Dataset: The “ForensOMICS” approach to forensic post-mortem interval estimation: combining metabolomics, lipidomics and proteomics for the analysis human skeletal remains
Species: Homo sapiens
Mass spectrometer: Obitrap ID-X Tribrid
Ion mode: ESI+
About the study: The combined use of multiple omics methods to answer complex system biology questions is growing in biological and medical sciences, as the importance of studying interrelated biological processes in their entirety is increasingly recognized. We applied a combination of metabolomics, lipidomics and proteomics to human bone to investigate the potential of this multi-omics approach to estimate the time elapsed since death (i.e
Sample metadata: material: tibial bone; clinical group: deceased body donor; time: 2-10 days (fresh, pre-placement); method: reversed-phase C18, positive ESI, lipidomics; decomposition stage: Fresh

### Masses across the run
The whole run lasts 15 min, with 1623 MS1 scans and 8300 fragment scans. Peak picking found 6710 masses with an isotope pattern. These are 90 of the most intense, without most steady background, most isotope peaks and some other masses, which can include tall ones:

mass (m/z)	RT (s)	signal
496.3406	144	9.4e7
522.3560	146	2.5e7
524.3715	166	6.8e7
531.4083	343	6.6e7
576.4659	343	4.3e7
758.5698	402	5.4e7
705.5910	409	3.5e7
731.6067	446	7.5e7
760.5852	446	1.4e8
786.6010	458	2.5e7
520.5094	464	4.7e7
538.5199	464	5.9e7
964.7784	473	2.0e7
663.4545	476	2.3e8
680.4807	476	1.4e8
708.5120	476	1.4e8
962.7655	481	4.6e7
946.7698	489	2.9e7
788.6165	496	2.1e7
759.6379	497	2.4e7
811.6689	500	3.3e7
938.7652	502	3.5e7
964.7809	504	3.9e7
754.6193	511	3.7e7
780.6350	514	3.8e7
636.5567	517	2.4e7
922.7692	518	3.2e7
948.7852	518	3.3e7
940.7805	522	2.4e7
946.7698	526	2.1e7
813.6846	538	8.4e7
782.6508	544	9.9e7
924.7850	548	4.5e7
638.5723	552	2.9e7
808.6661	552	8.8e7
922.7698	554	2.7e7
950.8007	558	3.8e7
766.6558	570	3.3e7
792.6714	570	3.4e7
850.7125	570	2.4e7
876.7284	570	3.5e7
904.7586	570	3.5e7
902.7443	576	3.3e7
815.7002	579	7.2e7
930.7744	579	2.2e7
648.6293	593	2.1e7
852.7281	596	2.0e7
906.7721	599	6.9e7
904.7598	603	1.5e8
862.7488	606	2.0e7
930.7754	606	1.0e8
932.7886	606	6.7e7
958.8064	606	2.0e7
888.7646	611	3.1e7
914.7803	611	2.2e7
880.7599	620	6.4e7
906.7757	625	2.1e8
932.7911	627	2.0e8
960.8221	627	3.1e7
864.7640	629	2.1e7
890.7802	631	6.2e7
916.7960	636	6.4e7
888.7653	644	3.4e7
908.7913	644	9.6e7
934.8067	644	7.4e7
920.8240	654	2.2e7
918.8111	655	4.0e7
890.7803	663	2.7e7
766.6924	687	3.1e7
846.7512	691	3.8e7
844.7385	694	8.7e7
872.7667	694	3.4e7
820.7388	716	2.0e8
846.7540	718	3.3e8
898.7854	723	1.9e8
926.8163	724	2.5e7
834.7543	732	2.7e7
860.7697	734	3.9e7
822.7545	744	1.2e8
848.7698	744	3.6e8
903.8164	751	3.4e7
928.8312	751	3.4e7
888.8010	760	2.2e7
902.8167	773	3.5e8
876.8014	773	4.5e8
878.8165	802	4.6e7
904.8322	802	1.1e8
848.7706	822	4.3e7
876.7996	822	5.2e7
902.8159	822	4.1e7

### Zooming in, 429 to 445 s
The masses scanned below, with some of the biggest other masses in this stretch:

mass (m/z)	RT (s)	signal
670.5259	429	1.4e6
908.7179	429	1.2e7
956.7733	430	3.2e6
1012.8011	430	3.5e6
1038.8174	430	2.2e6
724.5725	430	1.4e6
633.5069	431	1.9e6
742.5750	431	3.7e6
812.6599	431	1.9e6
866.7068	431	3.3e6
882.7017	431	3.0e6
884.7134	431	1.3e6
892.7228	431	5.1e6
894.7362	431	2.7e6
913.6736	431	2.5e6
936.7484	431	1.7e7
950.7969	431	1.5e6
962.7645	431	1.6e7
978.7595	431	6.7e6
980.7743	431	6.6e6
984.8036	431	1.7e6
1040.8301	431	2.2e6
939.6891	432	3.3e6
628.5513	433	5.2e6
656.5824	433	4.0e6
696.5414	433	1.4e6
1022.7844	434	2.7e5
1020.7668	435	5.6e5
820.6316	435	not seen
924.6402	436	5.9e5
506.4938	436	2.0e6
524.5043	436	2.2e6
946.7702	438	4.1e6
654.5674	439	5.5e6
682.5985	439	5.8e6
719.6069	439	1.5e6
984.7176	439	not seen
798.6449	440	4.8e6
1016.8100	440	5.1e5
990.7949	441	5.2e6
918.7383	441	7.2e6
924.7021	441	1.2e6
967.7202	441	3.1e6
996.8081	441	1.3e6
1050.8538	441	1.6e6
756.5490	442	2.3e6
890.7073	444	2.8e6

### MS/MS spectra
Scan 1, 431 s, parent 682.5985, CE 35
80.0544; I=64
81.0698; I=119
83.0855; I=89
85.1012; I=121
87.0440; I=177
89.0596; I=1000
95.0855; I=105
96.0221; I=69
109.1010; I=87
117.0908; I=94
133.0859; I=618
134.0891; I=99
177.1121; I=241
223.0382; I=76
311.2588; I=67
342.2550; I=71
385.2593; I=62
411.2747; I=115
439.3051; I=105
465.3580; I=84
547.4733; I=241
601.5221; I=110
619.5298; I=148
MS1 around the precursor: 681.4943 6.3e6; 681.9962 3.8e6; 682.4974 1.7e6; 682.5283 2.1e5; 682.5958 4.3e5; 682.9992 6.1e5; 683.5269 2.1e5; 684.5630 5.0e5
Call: C41H80NO6+; most likely C41H76O6 as [M+NH4]+. No structure assigned. The spectrum may be mixed.
Annotated peaks: m/z 81.0698 C6H9+; m/z 83.0855 C6H11+; m/z 85.1012 C6H13+; m/z 87.0440 C4H7O2+; m/z 95.0855 C7H11+; m/z 109.1010 C8H13+; m/z 117.0908 C6H13O2+; m/z 311.2588 C19H35O3+; m/z 385.2593 C21H37O6+; m/z 619.5298 C39H71O5+

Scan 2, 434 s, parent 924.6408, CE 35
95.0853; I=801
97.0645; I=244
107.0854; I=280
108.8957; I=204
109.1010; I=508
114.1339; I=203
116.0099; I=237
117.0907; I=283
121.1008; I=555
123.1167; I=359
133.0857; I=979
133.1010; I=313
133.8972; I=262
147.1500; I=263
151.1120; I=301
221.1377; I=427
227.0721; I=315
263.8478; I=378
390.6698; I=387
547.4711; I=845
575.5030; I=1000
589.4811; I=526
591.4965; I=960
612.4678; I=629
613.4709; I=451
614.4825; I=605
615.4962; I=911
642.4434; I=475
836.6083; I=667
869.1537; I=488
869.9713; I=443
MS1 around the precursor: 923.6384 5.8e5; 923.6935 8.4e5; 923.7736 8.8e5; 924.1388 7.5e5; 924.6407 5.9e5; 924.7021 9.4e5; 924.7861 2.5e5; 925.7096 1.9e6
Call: Fragments with one fitting formula: 151.1120 C10H15O+, 123.1167 C9H15+, 109.1010 C8H13+, 107.0854 C8H11+, 95.0853 C7H11+. The spectrum may be mixed.

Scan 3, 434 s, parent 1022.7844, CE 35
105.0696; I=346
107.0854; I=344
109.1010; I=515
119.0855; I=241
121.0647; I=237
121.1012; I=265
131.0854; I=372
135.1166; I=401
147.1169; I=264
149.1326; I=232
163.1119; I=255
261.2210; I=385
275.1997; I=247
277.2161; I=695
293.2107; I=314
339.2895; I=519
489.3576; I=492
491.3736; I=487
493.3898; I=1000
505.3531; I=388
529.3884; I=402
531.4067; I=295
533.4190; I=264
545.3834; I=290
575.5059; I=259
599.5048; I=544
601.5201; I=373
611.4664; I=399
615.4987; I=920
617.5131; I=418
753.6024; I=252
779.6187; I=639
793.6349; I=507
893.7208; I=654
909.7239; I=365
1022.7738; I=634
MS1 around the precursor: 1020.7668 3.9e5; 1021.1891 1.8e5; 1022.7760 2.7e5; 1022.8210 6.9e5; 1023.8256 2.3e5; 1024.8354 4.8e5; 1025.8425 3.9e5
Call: Fragments with one fitting formula: 163.1119 C11H15O+, 149.1326 C11H17+, 147.1169 C11H15+, 135.1166 C10H15+, 131.0854 C10H11+, 121.0647 C8H9O+, 119.0855 C9H11+, 109.1010 C8H13+, 107.0854 C8H11+, 105.0696 C8H9+. The spectrum may be mixed.

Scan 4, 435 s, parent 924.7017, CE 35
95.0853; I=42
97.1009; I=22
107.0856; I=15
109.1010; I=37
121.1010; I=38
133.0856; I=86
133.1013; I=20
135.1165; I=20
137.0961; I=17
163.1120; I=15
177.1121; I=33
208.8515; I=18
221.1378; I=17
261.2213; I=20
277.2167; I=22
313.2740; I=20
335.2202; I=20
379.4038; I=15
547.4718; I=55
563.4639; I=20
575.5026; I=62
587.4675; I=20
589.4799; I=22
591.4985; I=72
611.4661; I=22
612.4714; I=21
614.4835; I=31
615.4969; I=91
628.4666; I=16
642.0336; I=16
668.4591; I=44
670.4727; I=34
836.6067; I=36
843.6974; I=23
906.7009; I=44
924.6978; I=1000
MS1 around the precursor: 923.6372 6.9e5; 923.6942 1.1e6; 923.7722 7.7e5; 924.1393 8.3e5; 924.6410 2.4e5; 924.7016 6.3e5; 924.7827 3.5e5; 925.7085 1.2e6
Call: Fragments with one fitting formula: 163.1120 C11H15O+, 137.0961 C9H13O+, 135.1165 C10H15+, 109.1010 C8H13+, 107.0856 C8H11+, 97.1009 C7H13+, 95.0853 C7H11+. The spectrum may be mixed.

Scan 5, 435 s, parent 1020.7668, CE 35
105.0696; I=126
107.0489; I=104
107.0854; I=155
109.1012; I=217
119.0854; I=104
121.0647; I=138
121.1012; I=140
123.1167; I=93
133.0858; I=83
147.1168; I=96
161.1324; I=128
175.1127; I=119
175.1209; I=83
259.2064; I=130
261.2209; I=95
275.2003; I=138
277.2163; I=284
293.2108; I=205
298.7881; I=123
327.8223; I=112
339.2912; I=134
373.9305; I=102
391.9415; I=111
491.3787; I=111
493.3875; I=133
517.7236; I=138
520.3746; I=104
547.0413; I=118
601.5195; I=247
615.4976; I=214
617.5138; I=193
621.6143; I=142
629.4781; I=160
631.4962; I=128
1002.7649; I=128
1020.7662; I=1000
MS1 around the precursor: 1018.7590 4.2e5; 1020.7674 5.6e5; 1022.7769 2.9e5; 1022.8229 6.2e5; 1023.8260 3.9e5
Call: Fragments with one fitting formula: 161.1324 C12H17+, 147.1168 C11H15+, 123.1167 C9H15+, 121.0647 C8H9O+, 119.0854 C9H11+, 109.1012 C8H13+, 107.0854 C8H11+, 105.0696 C8H9+.

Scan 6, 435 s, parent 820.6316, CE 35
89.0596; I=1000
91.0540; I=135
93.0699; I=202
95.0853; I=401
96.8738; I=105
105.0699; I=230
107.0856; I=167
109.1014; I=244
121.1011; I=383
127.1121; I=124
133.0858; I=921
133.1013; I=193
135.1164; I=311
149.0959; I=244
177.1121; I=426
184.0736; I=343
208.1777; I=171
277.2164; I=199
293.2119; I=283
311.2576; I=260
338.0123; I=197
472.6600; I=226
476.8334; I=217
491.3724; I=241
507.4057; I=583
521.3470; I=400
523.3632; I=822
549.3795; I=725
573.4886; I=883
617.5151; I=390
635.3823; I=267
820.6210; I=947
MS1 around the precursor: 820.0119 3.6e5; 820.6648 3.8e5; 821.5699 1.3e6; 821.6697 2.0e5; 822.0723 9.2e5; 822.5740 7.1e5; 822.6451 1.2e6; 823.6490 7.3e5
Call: Fragments with one fitting formula: 135.1164 C10H15+, 127.1121 C8H15O+, 109.1014 C8H13+, 107.0856 C8H11+, 105.0699 C8H9+, 95.0853 C7H11+, 93.0699 C7H9+, 91.0540 C7H7+, 89.0596 C4H9O2+. Possible markers: 89.0596 (polyethylene glycol unit).

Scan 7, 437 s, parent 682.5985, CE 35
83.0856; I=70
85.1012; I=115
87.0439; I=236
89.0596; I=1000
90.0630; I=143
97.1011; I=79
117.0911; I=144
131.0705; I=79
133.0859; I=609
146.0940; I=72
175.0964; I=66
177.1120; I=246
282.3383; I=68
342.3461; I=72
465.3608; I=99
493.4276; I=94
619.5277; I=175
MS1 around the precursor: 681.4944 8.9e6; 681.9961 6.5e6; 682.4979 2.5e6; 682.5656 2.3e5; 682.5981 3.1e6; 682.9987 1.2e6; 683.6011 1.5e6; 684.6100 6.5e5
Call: C41H80NO6+; most likely C41H76O6 as [M+NH4]+. No structure assigned. The spectrum may be mixed.
Annotated peaks: m/z 83.0856 C6H11+; m/z 85.1012 C6H13+; m/z 87.0439 C4H7O2+; m/z 97.1011 C7H13+; m/z 117.0911 C6H13O2+; m/z 131.0705 C6H11O3+; m/z 175.0964 C8H15O4+; m/z 619.5277 C39H71O5+

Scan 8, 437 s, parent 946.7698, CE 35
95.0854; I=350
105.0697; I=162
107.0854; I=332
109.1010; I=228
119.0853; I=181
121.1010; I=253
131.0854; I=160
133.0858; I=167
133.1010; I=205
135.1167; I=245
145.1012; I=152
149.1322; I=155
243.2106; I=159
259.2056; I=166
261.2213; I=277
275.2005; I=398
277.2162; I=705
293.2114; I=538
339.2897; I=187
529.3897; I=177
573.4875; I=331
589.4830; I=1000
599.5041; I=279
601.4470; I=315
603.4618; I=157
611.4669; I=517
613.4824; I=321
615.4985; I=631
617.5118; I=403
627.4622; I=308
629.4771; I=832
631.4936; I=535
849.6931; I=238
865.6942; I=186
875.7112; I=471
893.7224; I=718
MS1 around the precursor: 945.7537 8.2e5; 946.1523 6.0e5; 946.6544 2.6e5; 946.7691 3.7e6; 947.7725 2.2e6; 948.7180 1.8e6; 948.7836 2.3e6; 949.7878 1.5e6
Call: Ion formula probably C57H104NO9+.
Annotated peaks: m/z 95.0854 C7H11+; m/z 105.0697 C8H9+; m/z 107.0854 C8H11+; m/z 109.1010 C8H13+; m/z 119.0853 C9H11+; m/z 131.0854 C10H11+; m/z 135.1167 C10H15+; m/z 145.1012 C11H13+; m/z 149.1322 C11H17+; m/z 243.2106 C18H27+; m/z 259.2056 C18H27O+; m/z 261.2213 C18H29O+; m/z 275.2005 C18H27O2+; m/z 277.2162 C18H29O2+; m/z 293.2114 C18H29O3+; m/z 339.2897 C21H39O3+; m/z 529.3897 C33H53O5+; m/z 573.4875 C37H65O4+; m/z 589.4830 C37H65O5+; m/z 599.5041 C39H67O4+; m/z 601.4470 C37H61O6+; m/z 603.4618 C37H63O6+; m/z 613.4824 C39H65O5+; m/z 615.4985 C39H67O5+; m/z 617.5118 C39H69O5+; m/z 629.4771 C39H65O6+; m/z 631.4936 C39H67O6+; m/z 849.6931 C55H93O6+; m/z 865.6942 C55H93O7+; m/z 875.7112 C57H95O6+; m/z 893.7224 C57H97O7+ (loss of 2 H2O + NH3)

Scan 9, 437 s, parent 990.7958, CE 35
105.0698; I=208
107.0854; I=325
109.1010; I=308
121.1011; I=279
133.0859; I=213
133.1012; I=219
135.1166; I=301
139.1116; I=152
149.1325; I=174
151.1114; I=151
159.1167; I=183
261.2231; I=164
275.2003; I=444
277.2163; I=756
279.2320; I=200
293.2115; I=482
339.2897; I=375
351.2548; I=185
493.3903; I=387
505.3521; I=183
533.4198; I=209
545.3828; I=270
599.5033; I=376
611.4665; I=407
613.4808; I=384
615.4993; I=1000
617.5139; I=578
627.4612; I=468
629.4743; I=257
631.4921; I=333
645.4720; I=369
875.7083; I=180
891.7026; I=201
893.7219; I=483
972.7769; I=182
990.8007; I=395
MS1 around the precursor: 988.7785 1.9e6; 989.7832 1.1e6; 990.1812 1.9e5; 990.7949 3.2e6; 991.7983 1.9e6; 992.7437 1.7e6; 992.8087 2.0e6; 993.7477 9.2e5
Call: Fragments with one fitting formula: 159.1167 C12H15+, 149.1325 C11H17+, 135.1166 C10H15+, 109.1010 C8H13+, 107.0854 C8H11+, 105.0698 C8H9+.

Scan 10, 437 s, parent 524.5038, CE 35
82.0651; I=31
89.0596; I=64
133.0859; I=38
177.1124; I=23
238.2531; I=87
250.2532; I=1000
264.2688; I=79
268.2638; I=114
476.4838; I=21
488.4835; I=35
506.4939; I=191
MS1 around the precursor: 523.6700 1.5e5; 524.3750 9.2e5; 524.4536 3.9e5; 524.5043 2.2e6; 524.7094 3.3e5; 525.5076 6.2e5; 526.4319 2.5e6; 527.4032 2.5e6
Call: C33H66NO3+; most likely C33H65NO3 as [M+H]+. No structure assigned. Likely class: Sphingolipids.
Annotated peaks: m/z 238.2531 C16H32N+; m/z 250.2532 C17H32N+; m/z 264.2688 C18H34N+; m/z 268.2638 C17H34NO+; m/z 506.4939 C33H64NO2+ (loss of H2O)

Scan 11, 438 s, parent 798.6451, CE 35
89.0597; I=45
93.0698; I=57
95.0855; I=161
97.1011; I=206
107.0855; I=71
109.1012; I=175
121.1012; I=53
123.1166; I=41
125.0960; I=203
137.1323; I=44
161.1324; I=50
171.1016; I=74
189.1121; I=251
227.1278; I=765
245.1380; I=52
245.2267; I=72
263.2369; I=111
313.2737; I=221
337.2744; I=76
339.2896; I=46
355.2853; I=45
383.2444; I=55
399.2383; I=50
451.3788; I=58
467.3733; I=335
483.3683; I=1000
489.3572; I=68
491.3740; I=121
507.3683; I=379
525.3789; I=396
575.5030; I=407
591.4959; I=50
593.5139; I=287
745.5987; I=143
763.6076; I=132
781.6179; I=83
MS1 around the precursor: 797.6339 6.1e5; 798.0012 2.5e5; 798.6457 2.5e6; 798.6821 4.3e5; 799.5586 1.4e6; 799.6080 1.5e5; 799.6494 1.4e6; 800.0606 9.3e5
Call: Ion formula probably C46H88NO9+.
Annotated peaks: m/z 93.0698 C7H9+; m/z 95.0855 C7H11+; m/z 97.1011 C7H13+; m/z 107.0855 C8H11+; m/z 109.1012 C8H13+; m/z 123.1166 C9H15+; m/z 125.0960 C8H13O+; m/z 137.1323 C10H17+; m/z 161.1324 C12H17+; m/z 171.1016 C9H15O3+; m/z 189.1121 C9H17O4+; m/z 227.1278 C12H19O4+; m/z 245.1380 C12H21O5+; m/z 245.2267 C18H29+; m/z 263.2369 C18H31O+; m/z 313.2737 C19H37O3+; m/z 337.2744 C21H37O3+; m/z 339.2896 C21H39O3+; m/z 355.2853 C21H39O4+; m/z 399.2383 C21H35O7+; m/z 451.3788 C28H51O4+; m/z 467.3733 C28H51O5+; m/z 483.3683 C28H51O6+; m/z 525.3789 C30H53O7+; m/z 575.5030 C37H67O4+; m/z 591.4959 C37H67O5+; m/z 593.5139 C37H69O5+; m/z 745.5987 C46H81O7+ (loss of 2 H2O + NH3); m/z 763.6076 C46H83O8+ (loss of H2O + NH3); m/z 781.6179 C46H85O9+ (loss of NH3)

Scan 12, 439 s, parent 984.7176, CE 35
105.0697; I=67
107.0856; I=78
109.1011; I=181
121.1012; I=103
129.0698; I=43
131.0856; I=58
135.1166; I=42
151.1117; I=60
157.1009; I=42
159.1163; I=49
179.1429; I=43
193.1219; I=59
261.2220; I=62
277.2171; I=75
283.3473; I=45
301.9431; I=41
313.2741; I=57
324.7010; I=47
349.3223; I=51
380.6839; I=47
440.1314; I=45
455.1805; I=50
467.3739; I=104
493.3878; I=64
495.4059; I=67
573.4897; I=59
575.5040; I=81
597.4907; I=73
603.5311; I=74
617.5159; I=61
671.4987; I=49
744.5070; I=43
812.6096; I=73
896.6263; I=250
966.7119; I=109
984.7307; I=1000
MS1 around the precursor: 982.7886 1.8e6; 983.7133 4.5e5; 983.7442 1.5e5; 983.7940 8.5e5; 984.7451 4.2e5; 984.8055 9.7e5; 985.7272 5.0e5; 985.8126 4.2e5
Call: Ion formula probably C56H99NNaO11+. Another ion of the same compound would help confirm this.
Annotated peaks: m/z 105.0697 C8H9+; m/z 107.0856 C8H11+; m/z 109.1011 C8H13+; m/z 129.0698 C10H9+; m/z 131.0856 C10H11+; m/z 135.1166 C10H15+; m/z 151.1117 C10H15O+; m/z 157.1009 C12H13+; m/z 159.1163 C12H15+; m/z 179.1429 C12H19O+; m/z 193.1219 C12H17O2+; m/z 261.2220 C18H29O+; m/z 277.2171 C18H29O2+; m/z 313.2741 C19H37O3+; m/z 467.3739 C28H51O5+; m/z 573.4897 C37H65O4+; m/z 575.5040 C37H67O4+; m/z 617.5159 C39H69O5+; m/z 671.4987 C37H69NO9+•; m/z 744.5070 C43H70NO9+; m/z 812.6096 C48H85NaO8+•

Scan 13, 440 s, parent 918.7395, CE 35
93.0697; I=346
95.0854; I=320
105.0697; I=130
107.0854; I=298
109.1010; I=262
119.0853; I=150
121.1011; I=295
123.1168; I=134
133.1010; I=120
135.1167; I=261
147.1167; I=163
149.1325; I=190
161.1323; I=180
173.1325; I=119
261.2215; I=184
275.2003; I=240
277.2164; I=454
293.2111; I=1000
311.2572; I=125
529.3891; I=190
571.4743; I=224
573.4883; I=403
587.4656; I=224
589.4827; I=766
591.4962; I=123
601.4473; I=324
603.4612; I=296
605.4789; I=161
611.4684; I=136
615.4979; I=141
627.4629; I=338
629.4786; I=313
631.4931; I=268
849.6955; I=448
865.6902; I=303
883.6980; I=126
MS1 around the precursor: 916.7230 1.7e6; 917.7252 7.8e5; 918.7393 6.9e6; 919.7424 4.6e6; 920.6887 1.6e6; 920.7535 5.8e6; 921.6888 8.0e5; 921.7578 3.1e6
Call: Ion formula probably C55H100NO9+.
Annotated peaks: m/z 93.0697 C7H9+; m/z 95.0854 C7H11+; m/z 105.0697 C8H9+; m/z 107.0854 C8H11+; m/z 109.1010 C8H13+; m/z 119.0853 C9H11+; m/z 123.1168 C9H15+; m/z 135.1167 C10H15+; m/z 147.1167 C11H15+; m/z 149.1325 C11H17+; m/z 161.1323 C12H17+; m/z 173.1325 C13H17+; m/z 261.2215 C18H29O+; m/z 275.2003 C18H27O2+; m/z 277.2164 C18H29O2+; m/z 293.2111 C18H29O3+; m/z 311.2572 C19H35O3+; m/z 529.3891 C33H53O5+; m/z 571.4743 C37H63O4+; m/z 573.4883 C37H65O4+; m/z 587.4656 C37H63O5+; m/z 589.4827 C37H65O5+; m/z 591.4962 C37H67O5+; m/z 601.4473 C37H61O6+; m/z 603.4612 C37H63O6+; m/z 605.4789 C37H65O6+; m/z 615.4979 C39H67O5+; m/z 629.4786 C39H65O6+; m/z 631.4931 C39H67O6+; m/z 865.6902 C55H93O7+ (loss of 2 H2O + NH3); m/z 883.6980 C55H95O8+ (loss of H2O + NH3)

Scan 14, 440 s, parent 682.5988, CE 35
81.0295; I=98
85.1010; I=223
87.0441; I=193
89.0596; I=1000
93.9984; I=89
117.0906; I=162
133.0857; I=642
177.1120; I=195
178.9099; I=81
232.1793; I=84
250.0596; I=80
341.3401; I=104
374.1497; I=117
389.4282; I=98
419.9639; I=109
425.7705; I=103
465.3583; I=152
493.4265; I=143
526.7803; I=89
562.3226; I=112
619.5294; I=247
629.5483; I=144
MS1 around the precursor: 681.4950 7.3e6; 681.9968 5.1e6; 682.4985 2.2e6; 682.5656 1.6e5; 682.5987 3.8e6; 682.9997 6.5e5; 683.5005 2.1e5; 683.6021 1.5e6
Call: C41H80NO6+; most likely C41H76O6 as [M+NH4]+. No structure assigned. The spectrum may be mixed.
Annotated peaks: m/z 85.1010 C6H13+; m/z 87.0441 C4H7O2+; m/z 117.0906 C6H13O2+; m/z 341.3401 C22H45O2+; m/z 493.4265 C31H57O4+; m/z 619.5294 C39H71O5+; m/z 629.5483 C41H73O4+ (loss of 2 H2O + NH3)

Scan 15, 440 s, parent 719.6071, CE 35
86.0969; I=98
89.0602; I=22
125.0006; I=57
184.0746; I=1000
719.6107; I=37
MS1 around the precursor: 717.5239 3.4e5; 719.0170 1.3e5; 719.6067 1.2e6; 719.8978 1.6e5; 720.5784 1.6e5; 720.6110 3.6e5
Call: [M+H]+ of SM 35:0;O2, C40H83N2O6P (rule-based lipid annotation). Only the total of carbons and double bonds is known.
Annotated peaks: m/z 86.0969 C5H12N+; m/z 125.0006 C2H6O4P+; m/z 184.0746 C12H10NO+; m/z 719.6107 precursor

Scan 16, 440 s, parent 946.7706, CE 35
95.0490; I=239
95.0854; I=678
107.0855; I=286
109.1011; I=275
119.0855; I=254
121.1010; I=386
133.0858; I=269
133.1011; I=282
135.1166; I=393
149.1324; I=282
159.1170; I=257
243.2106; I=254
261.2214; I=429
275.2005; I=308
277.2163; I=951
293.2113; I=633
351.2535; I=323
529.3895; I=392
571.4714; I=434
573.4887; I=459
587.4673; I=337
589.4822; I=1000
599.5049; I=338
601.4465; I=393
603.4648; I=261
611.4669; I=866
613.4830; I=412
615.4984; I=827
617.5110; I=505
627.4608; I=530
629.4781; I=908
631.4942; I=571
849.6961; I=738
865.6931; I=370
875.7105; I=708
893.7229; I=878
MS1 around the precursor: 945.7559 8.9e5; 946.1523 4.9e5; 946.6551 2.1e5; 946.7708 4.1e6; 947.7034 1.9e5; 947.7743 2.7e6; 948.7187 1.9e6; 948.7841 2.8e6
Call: Ion formula probably C57H104NO9+.
Annotated peaks: m/z 95.0490 C6H7O+; m/z 95.0854 C7H11+; m/z 107.0855 C8H11+; m/z 109.1011 C8H13+; m/z 119.0855 C9H11+; m/z 135.1166 C10H15+; m/z 149.1324 C11H17+; m/z 159.1170 C12H15+; m/z 243.2106 C18H27+; m/z 261.2214 C18H29O+; m/z 275.2005 C18H27O2+; m/z 277.2163 C18H29O2+; m/z 293.2113 C18H29O3+; m/z 351.2535 C21H35O4+; m/z 529.3895 C33H53O5+; m/z 571.4714 C37H63O4+; m/z 573.4887 C37H65O4+; m/z 587.4673 C37H63O5+; m/z 589.4822 C37H65O5+; m/z 599.5049 C39H67O4+; m/z 601.4465 C37H61O6+; m/z 613.4830 C39H65O5+; m/z 615.4984 C39H67O5+; m/z 617.5110 C39H69O5+; m/z 629.4781 C39H65O6+; m/z 631.4942 C39H67O6+; m/z 849.6961 C55H93O6+; m/z 865.6931 C55H93O7+; m/z 875.7105 C57H95O6+; m/z 893.7229 C57H97O7+ (loss of 2 H2O + NH3)

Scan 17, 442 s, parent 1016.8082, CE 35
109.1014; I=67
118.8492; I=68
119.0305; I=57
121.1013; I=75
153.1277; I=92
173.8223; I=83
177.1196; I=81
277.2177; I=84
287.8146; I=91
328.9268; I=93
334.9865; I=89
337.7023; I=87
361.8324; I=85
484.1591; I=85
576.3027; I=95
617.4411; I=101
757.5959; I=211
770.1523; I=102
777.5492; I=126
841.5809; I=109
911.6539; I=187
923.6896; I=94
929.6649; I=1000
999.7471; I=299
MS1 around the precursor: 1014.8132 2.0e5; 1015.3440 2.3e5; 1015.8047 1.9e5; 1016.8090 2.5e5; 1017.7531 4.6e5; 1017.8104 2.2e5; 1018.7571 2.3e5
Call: Fragments with one fitting formula: 153.1277 C10H17O+, 109.1014 C8H13+.

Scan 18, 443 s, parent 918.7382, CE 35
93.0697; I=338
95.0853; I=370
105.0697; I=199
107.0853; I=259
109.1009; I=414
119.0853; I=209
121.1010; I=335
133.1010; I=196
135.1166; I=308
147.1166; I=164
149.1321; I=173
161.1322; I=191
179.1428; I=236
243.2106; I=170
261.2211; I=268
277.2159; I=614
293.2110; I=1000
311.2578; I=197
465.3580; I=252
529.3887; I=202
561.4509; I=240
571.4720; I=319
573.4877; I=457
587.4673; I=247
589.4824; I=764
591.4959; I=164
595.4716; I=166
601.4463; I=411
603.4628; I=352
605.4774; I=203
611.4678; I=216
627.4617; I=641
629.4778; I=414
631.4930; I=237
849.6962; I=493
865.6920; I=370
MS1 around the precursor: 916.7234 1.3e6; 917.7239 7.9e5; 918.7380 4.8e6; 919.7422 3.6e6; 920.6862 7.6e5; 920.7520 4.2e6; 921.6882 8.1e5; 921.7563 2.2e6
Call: Ion formula probably C55H100NO9+.
Annotated peaks: m/z 93.0697 C7H9+; m/z 95.0853 C7H11+; m/z 105.0697 C8H9+; m/z 107.0853 C8H11+; m/z 109.1009 C8H13+; m/z 119.0853 C9H11+; m/z 135.1166 C10H15+; m/z 147.1166 C11H15+; m/z 149.1321 C11H17+; m/z 161.1322 C12H17+; m/z 179.1428 C12H19O+; m/z 243.2106 C18H27+; m/z 261.2211 C18H29O+; m/z 277.2159 C18H29O2+; m/z 293.2110 C18H29O3+; m/z 311.2578 C19H35O3+; m/z 465.3580 C28H49O5+; m/z 529.3887 C33H53O5+; m/z 561.4509 C35H61O5+; m/z 571.4720 C37H63O4+; m/z 573.4877 C37H65O4+; m/z 587.4673 C37H63O5+; m/z 589.4824 C37H65O5+; m/z 591.4959 C37H67O5+; m/z 601.4463 C37H61O6+; m/z 603.4628 C37H63O6+; m/z 605.4774 C37H65O6+; m/z 629.4778 C39H65O6+; m/z 631.4930 C39H67O6+; m/z 865.6920 C55H93O7+ (loss of 2 H2O + NH3)

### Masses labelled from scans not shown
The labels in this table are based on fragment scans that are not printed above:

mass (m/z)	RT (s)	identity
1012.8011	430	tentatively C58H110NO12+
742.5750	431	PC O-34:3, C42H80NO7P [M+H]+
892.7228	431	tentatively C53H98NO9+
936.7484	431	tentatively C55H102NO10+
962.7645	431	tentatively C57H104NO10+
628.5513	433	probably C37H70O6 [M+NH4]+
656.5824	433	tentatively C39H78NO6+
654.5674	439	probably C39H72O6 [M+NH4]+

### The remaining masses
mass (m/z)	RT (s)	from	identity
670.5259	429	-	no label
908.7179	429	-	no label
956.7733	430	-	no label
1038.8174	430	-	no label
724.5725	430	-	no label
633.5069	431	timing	probably [M+Na]+ of the molecule that gives 628.5513 (C37H70O6)
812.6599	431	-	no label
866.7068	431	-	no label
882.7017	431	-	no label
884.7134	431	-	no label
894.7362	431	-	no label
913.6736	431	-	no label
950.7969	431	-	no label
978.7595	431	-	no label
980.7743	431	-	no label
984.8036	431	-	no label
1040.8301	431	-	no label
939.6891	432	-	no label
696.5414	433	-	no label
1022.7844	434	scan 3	no label
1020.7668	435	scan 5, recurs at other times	no label (perhaps background, or a peak's tail)
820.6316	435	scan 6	no label
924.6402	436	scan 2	no label
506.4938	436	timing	probably [M+H-H2O]+ of the molecule that gives 524.5043 (C33H65NO3)
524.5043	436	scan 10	probably C33H65NO3 [M+H]+
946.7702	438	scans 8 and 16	tentatively C57H104NO9+
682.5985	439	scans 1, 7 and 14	probably C41H76O6 [M+NH4]+ (the spectrum may be mixed)
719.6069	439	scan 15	SM 35:0;O2, C40H83N2O6P [M+H]+
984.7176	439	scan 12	tentatively C56H99NNaO11+ (not in the survey scan, so doubtful)
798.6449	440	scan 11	tentatively C46H88NO9+
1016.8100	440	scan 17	no label
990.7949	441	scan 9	no label
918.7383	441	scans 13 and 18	tentatively C55H100NO9+
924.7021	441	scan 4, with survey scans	probably an isotope peak of 923.6937
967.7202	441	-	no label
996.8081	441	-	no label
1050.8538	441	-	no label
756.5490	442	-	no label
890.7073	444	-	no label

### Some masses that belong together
- At 433 s, 2 masses probably come from one molecule, C37H70O6: 628.5513 [M+NH4]+ and 633.5069 [M+Na]+.
- At 436 s, 2 masses probably come from one molecule, C33H65NO3: 524.5043 [M+H]+ and 506.4938 [M+H-H2O]+.